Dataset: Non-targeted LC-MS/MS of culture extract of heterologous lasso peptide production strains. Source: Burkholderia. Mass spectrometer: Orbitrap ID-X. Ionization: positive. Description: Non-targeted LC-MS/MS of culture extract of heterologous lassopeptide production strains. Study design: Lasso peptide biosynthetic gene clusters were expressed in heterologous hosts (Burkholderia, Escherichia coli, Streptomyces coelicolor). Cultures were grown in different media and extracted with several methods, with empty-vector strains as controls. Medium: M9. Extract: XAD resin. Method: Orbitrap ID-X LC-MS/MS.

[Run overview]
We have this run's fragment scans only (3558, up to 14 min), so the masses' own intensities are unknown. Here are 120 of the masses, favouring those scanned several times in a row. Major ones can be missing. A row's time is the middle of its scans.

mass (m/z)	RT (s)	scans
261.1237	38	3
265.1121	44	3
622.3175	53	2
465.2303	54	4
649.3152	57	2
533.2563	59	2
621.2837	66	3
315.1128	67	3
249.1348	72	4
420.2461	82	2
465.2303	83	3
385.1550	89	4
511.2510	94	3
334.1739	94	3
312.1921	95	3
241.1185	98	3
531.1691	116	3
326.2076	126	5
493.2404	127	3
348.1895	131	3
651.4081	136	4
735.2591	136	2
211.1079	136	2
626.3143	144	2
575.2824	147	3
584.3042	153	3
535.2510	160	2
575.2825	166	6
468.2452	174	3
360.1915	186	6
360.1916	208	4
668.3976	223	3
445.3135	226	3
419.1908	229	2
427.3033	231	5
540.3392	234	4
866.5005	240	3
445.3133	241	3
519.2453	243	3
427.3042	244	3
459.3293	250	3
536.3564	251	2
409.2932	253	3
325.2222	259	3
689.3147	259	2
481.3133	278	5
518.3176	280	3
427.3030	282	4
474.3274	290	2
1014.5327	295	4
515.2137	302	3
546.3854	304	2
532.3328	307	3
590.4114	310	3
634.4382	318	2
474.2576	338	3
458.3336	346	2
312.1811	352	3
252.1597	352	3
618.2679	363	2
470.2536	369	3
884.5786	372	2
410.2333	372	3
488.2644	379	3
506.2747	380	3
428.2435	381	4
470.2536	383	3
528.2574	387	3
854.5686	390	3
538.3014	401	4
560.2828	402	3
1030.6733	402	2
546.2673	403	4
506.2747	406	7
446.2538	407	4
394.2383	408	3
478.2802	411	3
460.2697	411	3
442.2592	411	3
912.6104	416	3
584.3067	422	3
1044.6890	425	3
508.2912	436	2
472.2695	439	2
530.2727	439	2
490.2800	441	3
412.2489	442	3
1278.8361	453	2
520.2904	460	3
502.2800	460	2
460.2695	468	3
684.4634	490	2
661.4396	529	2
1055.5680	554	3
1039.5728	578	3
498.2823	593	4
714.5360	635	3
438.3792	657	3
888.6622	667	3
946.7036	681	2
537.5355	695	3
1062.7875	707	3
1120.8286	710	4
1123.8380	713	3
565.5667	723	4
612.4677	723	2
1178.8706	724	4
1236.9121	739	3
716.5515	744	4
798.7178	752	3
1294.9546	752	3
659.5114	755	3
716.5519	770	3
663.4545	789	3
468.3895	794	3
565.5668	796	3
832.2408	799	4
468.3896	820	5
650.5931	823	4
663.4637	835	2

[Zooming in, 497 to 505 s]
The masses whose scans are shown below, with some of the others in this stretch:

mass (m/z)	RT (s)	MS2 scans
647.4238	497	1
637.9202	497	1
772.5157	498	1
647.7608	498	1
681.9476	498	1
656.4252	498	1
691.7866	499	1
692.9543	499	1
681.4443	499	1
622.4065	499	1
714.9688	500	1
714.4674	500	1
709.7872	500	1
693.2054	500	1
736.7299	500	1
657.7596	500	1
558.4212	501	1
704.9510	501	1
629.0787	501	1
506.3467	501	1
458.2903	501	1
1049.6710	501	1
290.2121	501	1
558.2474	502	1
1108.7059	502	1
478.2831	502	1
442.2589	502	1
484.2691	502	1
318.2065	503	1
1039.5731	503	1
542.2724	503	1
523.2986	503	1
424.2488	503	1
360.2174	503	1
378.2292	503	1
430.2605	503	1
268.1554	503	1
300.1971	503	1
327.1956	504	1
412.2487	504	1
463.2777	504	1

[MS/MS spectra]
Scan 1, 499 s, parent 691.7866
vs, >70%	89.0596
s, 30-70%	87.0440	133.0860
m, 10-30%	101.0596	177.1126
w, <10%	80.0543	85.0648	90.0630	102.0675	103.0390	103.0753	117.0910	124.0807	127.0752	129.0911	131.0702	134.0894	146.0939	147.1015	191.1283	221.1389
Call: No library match. No confident formula. Low-mass fragments fit 129.0911 C7H13O2+, 117.0910 C6H13O2+, 103.0390 C4H7O3+, 101.0596 C5H9O2+, 89.0596 C4H9O2+, 87.0440 C4H7O2+.

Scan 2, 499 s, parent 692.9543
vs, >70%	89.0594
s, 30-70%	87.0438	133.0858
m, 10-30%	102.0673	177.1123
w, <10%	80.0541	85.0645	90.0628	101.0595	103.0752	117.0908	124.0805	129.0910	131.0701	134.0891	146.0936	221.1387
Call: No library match. No confident formula. Low-mass fragments fit 117.0908 C6H13O2+, 101.0595 C5H9O2+, 89.0594 C4H9O2+, 87.0438 C4H7O2+.

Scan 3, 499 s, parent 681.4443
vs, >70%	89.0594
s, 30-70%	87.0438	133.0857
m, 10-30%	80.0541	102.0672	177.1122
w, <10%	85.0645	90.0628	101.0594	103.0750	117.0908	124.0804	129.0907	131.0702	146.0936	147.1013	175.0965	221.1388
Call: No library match. Ranked ion formulas (unconfirmed): C35H61N4O9+ 0.14; C34H65O13+ 0.10. Low-mass fragments fit 129.0907 C7H13O2+, 117.0908 C6H13O2+, 101.0594 C5H9O2+, 89.0594 C4H9O2+, 87.0438 C4H7O2+.

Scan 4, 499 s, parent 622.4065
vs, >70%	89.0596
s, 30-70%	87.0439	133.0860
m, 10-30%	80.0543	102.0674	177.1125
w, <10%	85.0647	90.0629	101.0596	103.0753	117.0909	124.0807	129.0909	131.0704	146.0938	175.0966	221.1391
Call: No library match. Ranked ion formulas (unconfirmed): C31H61NO9P+ 0.11. Low-mass fragments fit 129.0909 C7H13O2+, 101.0596 C5H9O2+, 89.0596 C4H9O2+, 87.0439 C4H7O2+.

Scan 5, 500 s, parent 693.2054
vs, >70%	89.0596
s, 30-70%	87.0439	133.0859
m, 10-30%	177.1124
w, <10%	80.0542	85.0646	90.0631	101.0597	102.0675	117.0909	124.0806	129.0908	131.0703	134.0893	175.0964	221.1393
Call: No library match. No confident formula. Low-mass fragments fit 117.0909 C6H13O2+, 101.0597 C5H9O2+, 89.0596 C4H9O2+, 87.0439 C4H7O2+.

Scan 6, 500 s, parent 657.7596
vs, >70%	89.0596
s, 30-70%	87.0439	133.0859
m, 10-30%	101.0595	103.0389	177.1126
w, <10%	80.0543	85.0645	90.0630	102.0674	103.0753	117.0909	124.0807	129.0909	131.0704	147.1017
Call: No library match. No confident formula. Low-mass fragments fit 131.0704 C6H11O3+, 129.0909 C7H13O2+, 103.0389 C4H7O3+, 101.0595 C5H9O2+, 89.0596 C4H9O2+, 87.0439 C4H7O2+.

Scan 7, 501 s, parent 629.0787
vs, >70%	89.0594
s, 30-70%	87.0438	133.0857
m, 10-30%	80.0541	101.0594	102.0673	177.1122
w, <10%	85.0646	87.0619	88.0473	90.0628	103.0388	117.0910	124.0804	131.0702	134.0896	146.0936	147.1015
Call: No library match. Ranked ion formulas (unconfirmed): C28H21O17+ 0.88. The first would be C28H20O17 as [M+H]+. Under C28H21O17+: peaks explained: 103.0388 C4H7O3+, 101.0594 C5H9O2+, 89.0594 C4H9O2+, 87.0438 C4H7O2+, 85.0646 C5H9O+.

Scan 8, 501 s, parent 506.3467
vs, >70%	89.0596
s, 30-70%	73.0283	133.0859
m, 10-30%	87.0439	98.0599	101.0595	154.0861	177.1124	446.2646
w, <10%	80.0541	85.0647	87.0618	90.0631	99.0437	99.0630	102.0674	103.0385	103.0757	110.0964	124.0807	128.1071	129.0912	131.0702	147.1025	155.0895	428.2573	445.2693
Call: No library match. Ranked ion formulas (unconfirmed): C29H48NO6+ 0.38. Low-mass fragments fit 154.0861 C8H12NO2+, 128.1071 C7H14NO+, 103.0757 C5H11O2+, 101.0595 C5H9O2+, 98.0599 C5H8NO+, 89.0596 C4H9O2+, 87.0439 C4H7O2+, 73.0283 C3H5O2+.

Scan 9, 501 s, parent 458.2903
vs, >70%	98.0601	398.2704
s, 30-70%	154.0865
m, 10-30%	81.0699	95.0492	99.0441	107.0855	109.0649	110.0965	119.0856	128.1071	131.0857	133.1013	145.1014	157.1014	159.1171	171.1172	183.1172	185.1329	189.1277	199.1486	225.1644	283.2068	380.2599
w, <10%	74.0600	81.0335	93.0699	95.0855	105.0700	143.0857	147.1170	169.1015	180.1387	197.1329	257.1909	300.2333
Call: The ion is C27H40NO5+.
Peaks:
  m/z 74.0600 C3H8NO+
  m/z 81.0335 C5H5O+
  m/z 81.0699 C6H9+
  m/z 93.0699 C7H9+
  m/z 95.0492 C6H7O+
  m/z 95.0855 C7H11+
  m/z 98.0601 C5H8NO+
  m/z 99.0441 C5H7O2+
  m/z 105.0700 C8H9+
  m/z 107.0855 C8H11+
  m/z 109.0649 C7H9O+
  m/z 110.0965 C7H12N+
  m/z 119.0856 C9H11+
  m/z 128.1071 C7H14NO+
  m/z 131.0857 C10H11+
  m/z 143.0857 C11H11+
  m/z 145.1014 C11H13+
  m/z 147.1170 C11H15+
  m/z 154.0865 C8H12NO2+
  m/z 157.1014 C12H13+
  m/z 159.1171 C12H15+
  m/z 169.1015 C13H13+
  m/z 171.1172 C13H15+
  m/z 180.1387 C11H18NO+
  m/z 183.1172 C14H15+
  m/z 185.1329 C14H17+
  m/z 189.1277 C13H17O+
  m/z 197.1329 C15H17+
  m/z 199.1486 C15H19+
  m/z 225.1644 C17H21+

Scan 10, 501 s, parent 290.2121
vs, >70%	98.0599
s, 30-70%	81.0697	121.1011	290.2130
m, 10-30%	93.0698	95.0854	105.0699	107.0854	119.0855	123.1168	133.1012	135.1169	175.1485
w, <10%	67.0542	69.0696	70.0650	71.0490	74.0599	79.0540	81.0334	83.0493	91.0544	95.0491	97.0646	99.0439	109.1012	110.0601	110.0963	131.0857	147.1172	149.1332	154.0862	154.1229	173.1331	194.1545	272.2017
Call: The ion is C18H28NO2+.
Peaks:
  m/z 69.0696 C5H9+
  m/z 70.0650 C4H8N+
  m/z 74.0599 C3H8NO+
  m/z 79.0540 C6H7+
  m/z 81.0334 C5H5O+
  m/z 81.0697 C6H9+
  m/z 91.0544 C7H7+
  m/z 93.0698 C7H9+
  m/z 95.0854 C7H11+
  m/z 97.0646 C6H9O+
  m/z 98.0599 C5H8NO+
  m/z 99.0439 C5H7O2+
  m/z 105.0699 C8H9+
  m/z 107.0854 C8H11+
  m/z 110.0963 C7H12N+
  m/z 119.0855 C9H11+
  m/z 121.1011 C9H13+
  m/z 123.1168 C9H15+
  m/z 135.1169 C10H15+
  m/z 147.1172 C11H15+
  m/z 154.0862 C8H12NO2+
  m/z 173.1331 C13H17+
  m/z 175.1485 C13H19+
  m/z 194.1545 C12H20NO+
  m/z 290.2130 C18H28NO2+ precursor

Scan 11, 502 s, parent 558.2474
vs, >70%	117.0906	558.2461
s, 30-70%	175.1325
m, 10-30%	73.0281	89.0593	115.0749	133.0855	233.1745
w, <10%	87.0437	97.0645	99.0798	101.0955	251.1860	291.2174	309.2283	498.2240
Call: Ion formula probably C28H41KNO8+. This ion alone may not settle the call.
Peaks:
  m/z 73.0281 C3H5O2+
  m/z 87.0437 C4H7O2+
  m/z 97.0645 C6H9O+
  m/z 99.0798 C6H11O+
  m/z 101.0955 C6H13O+
  m/z 115.0749 C6H11O2+
  m/z 117.0906 C6H13O2+
  m/z 175.1325 C9H19O3+
  m/z 233.1745 C12H25O4+
  m/z 251.1860 C12H27O5+
  m/z 498.2240 C26H37KNO6+
  m/z 558.2461 C28H41KNO8+ precursor

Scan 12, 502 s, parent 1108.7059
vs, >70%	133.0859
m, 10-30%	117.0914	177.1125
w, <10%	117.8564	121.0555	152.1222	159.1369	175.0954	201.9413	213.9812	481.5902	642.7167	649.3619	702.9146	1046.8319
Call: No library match. No confident formula. Low-mass fragments fit 117.0914 C6H13O2+.

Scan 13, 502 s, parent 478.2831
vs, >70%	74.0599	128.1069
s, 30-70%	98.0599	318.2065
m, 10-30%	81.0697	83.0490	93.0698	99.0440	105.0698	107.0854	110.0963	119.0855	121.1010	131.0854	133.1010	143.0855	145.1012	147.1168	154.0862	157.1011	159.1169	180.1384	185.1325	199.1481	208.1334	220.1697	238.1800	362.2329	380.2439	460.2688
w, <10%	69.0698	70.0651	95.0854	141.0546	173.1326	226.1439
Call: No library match. No confident formula. Low-mass fragments fit 173.1326 C13H17+, 159.1169 C12H15+, 157.1011 C12H13+, 154.0862 C8H12NO2+, 147.1168 C11H15+, 145.1012 C11H13+, 143.0855 C11H11+, 141.0546 C7H9O3+, 131.0854 C10H11+, 128.1069 C7H14NO+, 121.1010 C9H13+, 119.0855 C9H11+, 110.0963 C7H12N+, 107.0854 C8H11+, 105.0698 C8H9+, 99.0440 C5H7O2+, 98.0599 C5H8NO+, 95.0854 C7H11+, 93.0698 C7H9+, 83.0490 C5H7O+, 81.0697 C6H9+, 74.0599 C3H8NO+, 70.0651 C4H8N+, 69.0698 C5H9+.

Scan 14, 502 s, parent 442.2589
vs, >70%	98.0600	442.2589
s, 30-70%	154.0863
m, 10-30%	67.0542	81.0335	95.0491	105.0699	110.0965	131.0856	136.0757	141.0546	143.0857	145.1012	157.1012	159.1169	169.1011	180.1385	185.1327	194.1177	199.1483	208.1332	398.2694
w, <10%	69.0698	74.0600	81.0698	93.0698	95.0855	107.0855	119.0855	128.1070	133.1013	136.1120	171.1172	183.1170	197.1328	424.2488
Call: The ion is C26H36NO5+.
Peaks:
  m/z 67.0542 C5H7+
  m/z 69.0698 C5H9+
  m/z 74.0600 C3H8NO+
  m/z 81.0335 C5H5O+
  m/z 81.0698 C6H9+
  m/z 93.0698 C7H9+
  m/z 95.0491 C6H7O+
  m/z 95.0855 C7H11+
  m/z 98.0600 C5H8NO+
  m/z 105.0699 C8H9+
  m/z 107.0855 C8H11+
  m/z 110.0965 C7H12N+
  m/z 119.0855 C9H11+
  m/z 128.1070 C7H14NO+
  m/z 131.0856 C10H11+
  m/z 136.0757 C8H10NO+
  m/z 136.1120 C9H14N+
  m/z 141.0546 C7H9O3+
  m/z 143.0857 C11H11+
  m/z 145.1012 C11H13+
  m/z 154.0863 C8H12NO2+
  m/z 157.1012 C12H13+
  m/z 159.1169 C12H15+
  m/z 169.1011 C13H13+
  m/z 171.1172 C13H15+
  m/z 180.1385 C11H18NO+
  m/z 183.1170 C14H15+
  m/z 185.1327 C14H17+
  m/z 194.1177 C11H16NO2+
  m/z 197.1328 C15H17+
  m/z 199.1483 C15H19+
  m/z 208.1332 C12H18NO2+
  m/z 398.2694 C25H36NO3+
  m/z 424.2488 C26H34NO4+
  m/z 442.2589 C26H36NO5+ precursor

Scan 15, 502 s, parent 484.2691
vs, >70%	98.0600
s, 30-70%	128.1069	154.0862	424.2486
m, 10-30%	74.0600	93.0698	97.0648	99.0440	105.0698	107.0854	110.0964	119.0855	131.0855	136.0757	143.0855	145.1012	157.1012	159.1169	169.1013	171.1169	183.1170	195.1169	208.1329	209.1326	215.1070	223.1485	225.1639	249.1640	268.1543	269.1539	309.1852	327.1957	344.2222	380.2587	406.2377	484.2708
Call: [M+H-2H2O]+ of C28H41NO8; a weak lead is Thailanstatin D, CC(=O)OC(C)C=CC(=O)NC1CC(C)C(CC=C(C)C=CC2CC3(CO3)CC(CC(=O)O)O2)OC1C or something close to it.
Peaks:
  m/z 74.0600 C3H8NO+
  m/z 93.0698 C7H9+
  m/z 97.0648 C6H9O+
  m/z 98.0600 C5H8NO+
  m/z 99.0440 C5H7O2+
  m/z 105.0698 C8H9+
  m/z 107.0854 C8H11+
  m/z 110.0964 C7H12N+
  m/z 119.0855 C9H11+
  m/z 128.1069 C7H14NO+
  m/z 131.0855 C10H11+
  m/z 136.0757 C8H10NO+
  m/z 143.0855 C11H11+
  m/z 145.1012 C11H13+
  m/z 154.0862 C8H12NO2+
  m/z 157.1012 C12H13+
  m/z 159.1169 C12H15+
  m/z 169.1013 C13H13+
  m/z 171.1169 C13H15+
  m/z 183.1170 C14H15+
  m/z 195.1169 C15H15+
  m/z 208.1329 C12H18NO2+
  m/z 209.1326 C16H17+
  m/z 215.1070 C14H15O2+
  m/z 223.1485 C17H19+
  m/z 225.1639 C17H21+
  m/z 249.1640 C19H21+
  m/z 268.1543 C14H22NO4+
  m/z 269.1539 C18H21O2+
  m/z 309.1852 C21H25O2+
  m/z 327.1957 C21H27O3+
  m/z 344.2222 C21H30NO3+
  m/z 380.2587 C25H34NO2+
  m/z 406.2377 C26H32NO3+
  m/z 424.2486 C26H34NO4+
  m/z 484.2708 C28H38NO6+ precursor

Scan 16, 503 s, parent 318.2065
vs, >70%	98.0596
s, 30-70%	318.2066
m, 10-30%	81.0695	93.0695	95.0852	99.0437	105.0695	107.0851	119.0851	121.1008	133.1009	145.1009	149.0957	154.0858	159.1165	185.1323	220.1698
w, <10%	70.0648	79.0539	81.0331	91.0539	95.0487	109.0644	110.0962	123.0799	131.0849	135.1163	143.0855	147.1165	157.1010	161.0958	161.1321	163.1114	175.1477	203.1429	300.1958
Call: The ion is C19H28NO3+.
Peaks:
  m/z 70.0648 C4H8N+
  m/z 79.0539 C6H7+
  m/z 81.0331 C5H5O+
  m/z 81.0695 C6H9+
  m/z 91.0539 C7H7+
  m/z 93.0695 C7H9+
  m/z 95.0487 C6H7O+
  m/z 95.0852 C7H11+
  m/z 98.0596 C5H8NO+
  m/z 99.0437 C5H7O2+
  m/z 105.0695 C8H9+
  m/z 107.0851 C8H11+
  m/z 109.0644 C7H9O+
  m/z 110.0962 C7H12N+
  m/z 119.0851 C9H11+
  m/z 121.1008 C9H13+
  m/z 123.0799 C8H11O+
  m/z 131.0849 C10H11+
  m/z 135.1163 C10H15+
  m/z 143.0855 C11H11+
  m/z 145.1009 C11H13+
  m/z 147.1165 C11H15+
  m/z 149.0957 C10H13O+
  m/z 154.0858 C8H12NO2+
  m/z 157.1010 C12H13+
  m/z 159.1165 C12H15+
  m/z 161.0958 C11H13O+
  m/z 161.1321 C12H17+
  m/z 163.1114 C11H15O+
  m/z 175.1477 C13H19+
  m/z 185.1323 C14H17+
  m/z 203.1429 C14H19O+
  m/z 220.1698 C14H22NO+
  m/z 300.1958 C19H26NO2+
  m/z 318.2066 C19H28NO3+ precursor

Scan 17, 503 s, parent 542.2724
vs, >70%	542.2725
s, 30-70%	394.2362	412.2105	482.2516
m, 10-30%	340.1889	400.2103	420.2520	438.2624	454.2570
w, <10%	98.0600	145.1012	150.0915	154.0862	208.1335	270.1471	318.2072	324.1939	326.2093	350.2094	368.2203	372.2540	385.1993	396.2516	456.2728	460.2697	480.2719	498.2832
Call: [M+Na]+ of C28H41NO8; a weak lead is Thailanstatin D, CC(=O)OC(C)C=CC(=O)NC1CC(C)C(CC=C(C)C=CC2CC3(CO3)CC(CC(=O)O)O2)OC1C or something close to it.
Possible structures for C28H41NO8 [M+Na]+ (probability):
  Thailanstatin D, CC(=O)OC(C)C=CC(=O)NC1CC(C)C(CC=C(C)C=CC2CC3(CO3)CC(CC(=O)O)O2)OC1C: 28%
  Spliceostatin D, C=C1CC(CC(=O)O)OC(C=CC(C)=CCC2OC(C)C(NC(=O)C=CC(C)OC(C)=O)CC2C)C1O: 7%
  C=C1OC12CC(C)(O)OC(C=CC(C)=CCC1OC(C)C(NC(=O)C=CC(C)OC(C)=O)CC1C)C2O: 5%
  none of these: 60%
Peaks:
  m/z 98.0600 C5H8NO+
  m/z 150.0915 C9H12NO+
  m/z 154.0862 C8H12NO2+
  m/z 208.1335 C12H18NO2+
  m/z 270.1471 C15H21NNaO2+
  m/z 324.1939 C19H27NNaO2+
  m/z 340.1889 C19H27NNaO3+
  m/z 350.2094 C21H29NNaO2+
  m/z 368.2203 C21H31NNaO3+
  m/z 372.2540 C23H34NO3+
  m/z 396.2516 C23H35NNaO3+
  m/z 412.2105 C24H30NO5+
  m/z 420.2520 C27H34NO3+
  m/z 456.2728 C25H39NNaO5+
  m/z 460.2697 C26H38NO6+
  m/z 482.2516 C26H37NNaO6+
  m/z 498.2832 C27H41NNaO6+
  m/z 542.2725 C28H41NNaO8+ precursor

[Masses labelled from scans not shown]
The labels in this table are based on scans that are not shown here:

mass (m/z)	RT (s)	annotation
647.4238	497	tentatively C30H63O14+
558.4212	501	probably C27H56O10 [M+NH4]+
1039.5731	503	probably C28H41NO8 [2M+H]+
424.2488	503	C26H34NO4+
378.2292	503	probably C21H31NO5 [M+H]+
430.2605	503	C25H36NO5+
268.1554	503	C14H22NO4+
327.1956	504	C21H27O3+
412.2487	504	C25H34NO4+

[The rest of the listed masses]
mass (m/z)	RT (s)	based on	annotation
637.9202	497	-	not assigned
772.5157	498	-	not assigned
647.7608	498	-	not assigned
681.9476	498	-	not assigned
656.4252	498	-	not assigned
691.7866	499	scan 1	not assigned
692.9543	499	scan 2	not assigned
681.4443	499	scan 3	not assigned
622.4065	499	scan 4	not assigned
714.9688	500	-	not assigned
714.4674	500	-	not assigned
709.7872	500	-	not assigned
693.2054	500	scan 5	not assigned
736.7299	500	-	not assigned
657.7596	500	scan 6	not assigned
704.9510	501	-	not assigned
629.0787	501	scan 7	not assigned
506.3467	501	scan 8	not assigned
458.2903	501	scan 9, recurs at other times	C27H40NO5+ (perhaps background, or a peak's tail)
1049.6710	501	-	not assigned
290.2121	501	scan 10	C18H28NO2+
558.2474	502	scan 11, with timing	probably [M+K]+ of the molecule that gives 542.2724 (tentatively Thailanstatin D or an isomer)
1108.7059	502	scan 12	not assigned
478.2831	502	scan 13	not assigned
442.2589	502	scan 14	C26H36NO5+
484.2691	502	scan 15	tentatively Thailanstatin D or an isomer, C28H41NO8 [M+H-2H2O]+
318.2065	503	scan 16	C19H28NO3+
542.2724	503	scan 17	tentatively Thailanstatin D or an isomer, C28H41NO8 [M+Na]+
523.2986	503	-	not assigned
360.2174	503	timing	probably [M+H-H2O]+ of the molecule that gives 378.2292 (C21H31NO5)
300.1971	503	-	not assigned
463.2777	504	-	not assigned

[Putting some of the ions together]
- At 503 s, 2 masses probably come from one molecule, tentatively Thailanstatin D or an isomer (C28H41NO8): 542.2724 [M+Na]+ and 558.2474 [M+K]+.
- At 503 s, 2 masses probably come from one molecule, C21H31NO5: 378.2292 [M+H]+ and 360.2174 [M+H-H2O]+.